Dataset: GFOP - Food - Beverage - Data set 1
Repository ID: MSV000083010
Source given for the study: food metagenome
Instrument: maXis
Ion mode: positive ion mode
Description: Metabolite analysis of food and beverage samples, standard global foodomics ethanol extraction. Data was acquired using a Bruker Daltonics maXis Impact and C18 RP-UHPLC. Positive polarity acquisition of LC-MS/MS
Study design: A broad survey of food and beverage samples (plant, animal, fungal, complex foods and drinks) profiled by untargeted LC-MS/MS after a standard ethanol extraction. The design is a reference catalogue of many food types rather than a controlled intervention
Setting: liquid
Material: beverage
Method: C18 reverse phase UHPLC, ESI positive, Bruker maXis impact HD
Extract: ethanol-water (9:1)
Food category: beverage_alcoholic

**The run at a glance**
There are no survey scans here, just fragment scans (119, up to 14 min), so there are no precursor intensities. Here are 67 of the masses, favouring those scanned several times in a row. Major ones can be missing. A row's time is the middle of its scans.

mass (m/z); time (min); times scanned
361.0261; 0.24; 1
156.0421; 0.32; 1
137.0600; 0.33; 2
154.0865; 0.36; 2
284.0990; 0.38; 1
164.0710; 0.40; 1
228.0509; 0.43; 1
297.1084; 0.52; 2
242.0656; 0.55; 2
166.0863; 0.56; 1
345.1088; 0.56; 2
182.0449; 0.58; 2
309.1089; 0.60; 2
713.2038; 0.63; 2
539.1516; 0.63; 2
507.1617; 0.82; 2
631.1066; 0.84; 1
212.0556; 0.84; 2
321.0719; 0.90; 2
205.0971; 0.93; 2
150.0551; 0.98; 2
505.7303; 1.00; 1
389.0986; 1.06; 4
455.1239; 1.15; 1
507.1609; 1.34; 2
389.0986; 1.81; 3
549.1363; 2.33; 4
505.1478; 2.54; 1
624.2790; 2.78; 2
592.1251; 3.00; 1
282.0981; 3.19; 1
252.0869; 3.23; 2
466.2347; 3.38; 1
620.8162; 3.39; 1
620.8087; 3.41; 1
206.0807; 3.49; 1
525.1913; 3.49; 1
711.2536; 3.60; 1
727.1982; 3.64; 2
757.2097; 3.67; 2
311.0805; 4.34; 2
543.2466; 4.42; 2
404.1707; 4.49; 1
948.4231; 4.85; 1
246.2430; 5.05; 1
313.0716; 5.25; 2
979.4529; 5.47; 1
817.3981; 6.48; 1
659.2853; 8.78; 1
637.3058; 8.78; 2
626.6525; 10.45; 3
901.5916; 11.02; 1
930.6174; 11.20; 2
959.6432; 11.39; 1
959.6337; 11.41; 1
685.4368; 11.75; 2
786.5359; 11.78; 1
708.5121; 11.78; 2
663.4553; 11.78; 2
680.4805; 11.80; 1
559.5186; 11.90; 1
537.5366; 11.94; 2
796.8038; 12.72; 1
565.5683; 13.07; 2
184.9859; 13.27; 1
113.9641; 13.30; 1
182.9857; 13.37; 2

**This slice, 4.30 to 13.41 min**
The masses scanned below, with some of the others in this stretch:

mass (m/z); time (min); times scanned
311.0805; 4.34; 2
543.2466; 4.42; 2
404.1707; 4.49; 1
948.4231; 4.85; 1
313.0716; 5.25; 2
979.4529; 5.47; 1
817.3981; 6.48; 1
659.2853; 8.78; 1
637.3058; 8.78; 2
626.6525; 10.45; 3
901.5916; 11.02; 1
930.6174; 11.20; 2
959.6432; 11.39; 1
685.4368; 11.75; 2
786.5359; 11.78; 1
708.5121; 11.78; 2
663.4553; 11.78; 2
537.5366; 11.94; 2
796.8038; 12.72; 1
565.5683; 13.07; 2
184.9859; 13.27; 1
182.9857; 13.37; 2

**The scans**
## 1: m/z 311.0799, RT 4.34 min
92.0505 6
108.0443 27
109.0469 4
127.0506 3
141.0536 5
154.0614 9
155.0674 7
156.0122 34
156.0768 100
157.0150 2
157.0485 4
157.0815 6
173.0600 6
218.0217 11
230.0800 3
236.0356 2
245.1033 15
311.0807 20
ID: [M+H]+ of C12H14N4O4S, probably Sulfadimethoxine, COc1cc(NS(=O)(=O)c2ccc(N)cc2)nc(OC)n1. Likely class: Benzene and substituted derivatives.
Fragment ions:
  92.0505 = C6H6N+ (*c1ccc(N)cc1)
  108.0443 = C6H6NO+
  154.0614 = C6H8N3O2+ (*Nc1cc(OC)nc(OC)n1)
  156.0122 = C6H6NO2S+ (*S(=O)(=O)c1ccc(N)cc1)
  156.0768 = C6H10N3O2+ (*Nc1cc(OC)nc(OC)n1)
  218.0217 = C6H8N3O4S+ (*S(=O)(=O)Nc1cc(OC)nc(OC)n1)
  245.1033 = C12H13N4O2+ (loss of H2O2S)
  311.0807 = C12H15N4O4S+ precursor
Structure candidates for C12H14N4O4S [M+H]+, most likely first:
  Sulfadimethoxine, COc1cc(NS(=O)(=O)c2ccc(N)cc2)nc(OC)n1 0.79
  sulphamoprine, COc1cc(OC)nc(NS(=O)(=O)c2ccc(N)cc2)n1 0.09
  Sulfadoxine, COc1ncnc(NS(=O)(=O)c2ccc(N)cc2)c1OC 0.05
  other 0.07

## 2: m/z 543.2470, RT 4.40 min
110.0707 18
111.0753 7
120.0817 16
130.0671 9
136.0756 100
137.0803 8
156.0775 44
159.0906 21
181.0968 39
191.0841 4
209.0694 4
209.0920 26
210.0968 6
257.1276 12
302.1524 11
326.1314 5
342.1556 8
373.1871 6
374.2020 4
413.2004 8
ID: Low-mass fragments fit 120.0817 C8H10N+, 110.0707 C5H8N3+. Possible markers: 120.0817 (phenylalanine immonium), 110.0707 (histidine immonium). Formula: undetermined. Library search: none.

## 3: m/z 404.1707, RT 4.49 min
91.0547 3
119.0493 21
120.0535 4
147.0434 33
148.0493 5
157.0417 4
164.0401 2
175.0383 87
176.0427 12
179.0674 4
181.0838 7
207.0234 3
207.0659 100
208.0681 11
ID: Ion formula probably C21H26NO7+. Another ion of the same compound would help confirm this.
Fragment ions:
  119.0493 = C8H7O+
  147.0434 = C9H7O2+
  175.0383 = C10H7O3+
  207.0659 = C11H11O4+ (loss of C10H15NO3)

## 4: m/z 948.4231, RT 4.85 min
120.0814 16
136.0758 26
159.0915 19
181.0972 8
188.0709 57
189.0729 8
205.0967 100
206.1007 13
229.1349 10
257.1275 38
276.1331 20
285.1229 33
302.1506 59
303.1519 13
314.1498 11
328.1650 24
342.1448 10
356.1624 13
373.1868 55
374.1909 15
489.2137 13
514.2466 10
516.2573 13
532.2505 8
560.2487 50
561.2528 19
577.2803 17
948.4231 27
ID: Ion formula probably C49H58N9O11+.
Fragment ions:
  120.0814 = C8H10N+
  136.0758 = C8H10NO+
  159.0915 = C10H11N2+
  181.0972 = C9H13N2O2+
  188.0709 = C11H10NO2+
  205.0967 = C11H13N2O2+
  229.1349 = C14H17N2O+
  257.1275 = C15H17N2O2+
  285.1229 = C16H17N2O3+
  302.1506 = C16H20N3O3+
  314.1498 = C17H20N3O3+
  948.4231 = C49H58N9O11+ precursor

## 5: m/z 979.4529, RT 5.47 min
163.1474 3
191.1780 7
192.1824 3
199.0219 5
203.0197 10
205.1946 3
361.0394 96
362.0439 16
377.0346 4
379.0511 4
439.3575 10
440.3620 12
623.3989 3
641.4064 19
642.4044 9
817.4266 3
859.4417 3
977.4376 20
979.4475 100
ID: Likely Betavulgaroside III, CC1(C)CCC2(C(=O)OC3OC(CO)C(O)C(O)C3O)CCC3(C)C(=CCC4C5(C)CCC(OC6OC(C(=O)O)C(O)C(OC(OCC(=O)O)C(O)C(=O)O)C6O)C(C)(C)C5CCC43C)C2C1 or a close isomer (C47H72O20, [M+Na]+). Likely class: Prenol lipids.
Fragment ions:
  199.0219 = C6H8NaO6+
  203.0197 = C7H7O7+
  979.4475 = C47H72NaO20+ precursor

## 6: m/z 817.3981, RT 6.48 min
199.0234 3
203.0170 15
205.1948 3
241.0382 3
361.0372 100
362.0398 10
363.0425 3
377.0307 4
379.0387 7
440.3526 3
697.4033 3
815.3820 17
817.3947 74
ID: Likely Betavulgaroside IV, CC1(C)CCC2(C(=O)O)CCC3(C)C(=CCC4C5(C)CCC(OC6OC(C(=O)O)C(O)C(OC(OCC(=O)O)C(O)C(=O)O)C6O)C(C)(C)C5CCC43C)C2C1 or a close isomer (C41H62O15, [M+Na]+). Likely class: Prenol lipids.
Fragment ions:
  203.0170 = C5H8NaO7+
  361.0372 = C11H14NaO12+
  817.3947 = C41H62NaO15+ precursor

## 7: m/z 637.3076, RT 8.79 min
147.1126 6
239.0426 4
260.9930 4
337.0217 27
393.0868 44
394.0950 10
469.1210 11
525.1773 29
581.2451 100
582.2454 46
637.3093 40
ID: Ion formula probably C33H51O8P2+.
Fragment ions:
  393.0868 = C15H23O8P2+
  394.0950 = C15H24O8P2+•
  525.1773 = C25H35O8P2+ (loss of C8H16)
  581.2451 = C29H43O8P2+ (loss of C4H8)
  637.3093 = C33H51O8P2+ precursor
Structure candidates for C33H50O8P2 [M+H]+, most likely first:
  CC(C)(C)c1ccc(OP2(=O)OCC3(CO2)COP(=O)(Oc2ccc(C(C)(C)C)cc2C(C)(C)C)OC3)c(C(C)(C)C)c1 0.47
  other 0.53

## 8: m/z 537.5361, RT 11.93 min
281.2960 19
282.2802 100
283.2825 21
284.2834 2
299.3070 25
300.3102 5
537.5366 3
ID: [M+H]+ of C34H68N2O2; a weak lead is N-[2-(hexadecanoylamino)ethyl]hexadecanamide, CCCCCCCCCCCCCCCC(=O)NCCNC(=O)CCCCCCCCCCCCCCC or something close to it. Likely class: Fatty Acyls.
Fragment ions:
  281.2960 = C18H37N2+
  282.2802 = C18H36NO+
  299.3070 = C18H39N2O+
  537.5366 = C34H69N2O2+ precursor

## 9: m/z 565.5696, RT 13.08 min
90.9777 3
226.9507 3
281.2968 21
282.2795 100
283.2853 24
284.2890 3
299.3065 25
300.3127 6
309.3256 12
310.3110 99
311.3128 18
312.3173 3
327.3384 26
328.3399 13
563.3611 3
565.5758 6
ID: [M+H]+ of C36H72N2O2; a weak lead is N-[2-(hexadecanoylamino)ethyl]octadecanamide, CCCCCCCCCCCCCCCCCC(=O)NCCNC(=O)CCCCCCCCCCCCCCC or something close to it. Likely class: Fatty Acyls.
Fragment ions:
  281.2968 = C18H37N2+
  282.2795 = C18H36NO+
  299.3065 = C18H39N2O+
  309.3256 = C20H41N2+
  310.3110 = C20H40NO+
  327.3384 = C20H43N2O+

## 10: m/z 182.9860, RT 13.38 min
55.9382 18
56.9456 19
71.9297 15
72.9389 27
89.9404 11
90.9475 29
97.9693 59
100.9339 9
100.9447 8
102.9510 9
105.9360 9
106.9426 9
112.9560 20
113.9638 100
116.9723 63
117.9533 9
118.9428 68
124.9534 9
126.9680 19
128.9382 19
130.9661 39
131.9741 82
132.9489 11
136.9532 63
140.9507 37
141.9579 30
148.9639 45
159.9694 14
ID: Likely inorganic or metal-containing ion.

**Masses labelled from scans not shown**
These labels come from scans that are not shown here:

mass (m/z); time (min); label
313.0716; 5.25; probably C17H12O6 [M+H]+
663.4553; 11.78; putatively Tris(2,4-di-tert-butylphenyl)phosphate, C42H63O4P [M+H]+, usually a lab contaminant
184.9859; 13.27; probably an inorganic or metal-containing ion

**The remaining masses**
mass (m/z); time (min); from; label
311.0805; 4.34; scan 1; likely Sulfadimethoxine, C12H14N4O4S [M+H]+, often an added standard
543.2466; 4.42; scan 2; unknown
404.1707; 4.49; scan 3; tentatively C21H26NO7+
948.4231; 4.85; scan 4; tentatively C49H58N9O11+
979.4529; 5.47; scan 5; likely Betavulgaroside III or an isomer, C47H72O20 [M+Na]+
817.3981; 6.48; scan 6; likely Betavulgaroside IV or an isomer, C41H62O15 [M+Na]+
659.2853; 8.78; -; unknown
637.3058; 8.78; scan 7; tentatively C33H51O8P2+
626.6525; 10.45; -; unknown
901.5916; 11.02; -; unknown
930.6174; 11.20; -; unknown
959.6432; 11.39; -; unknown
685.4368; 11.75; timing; probably [M+Na]+ of the molecule that gives 663.4553 (putatively Tris(2,4-di-tert-butylphenyl)phosphate), usually a lab contaminant
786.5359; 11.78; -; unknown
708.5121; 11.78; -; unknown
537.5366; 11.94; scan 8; tentatively N-[2-(hexadecanoylamino)ethyl]hexadecanamide or an isomer, C34H68N2O2 [M+H]+, usually a lab contaminant
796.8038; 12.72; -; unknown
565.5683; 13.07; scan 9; tentatively N-[2-(hexadecanoylamino)ethyl]octadecanamide or an isomer, C36H72N2O2 [M+H]+, usually a lab contaminant
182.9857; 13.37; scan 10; probably an inorganic or metal-containing ion

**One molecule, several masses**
- At 11.78 min, 2 masses probably come from one molecule, putatively Tris(2,4-di-tert-butylphenyl)phosphate (C42H63O4P), usually a lab contaminant: 663.4553 [M+H]+ and 685.4368 [M+Na]+.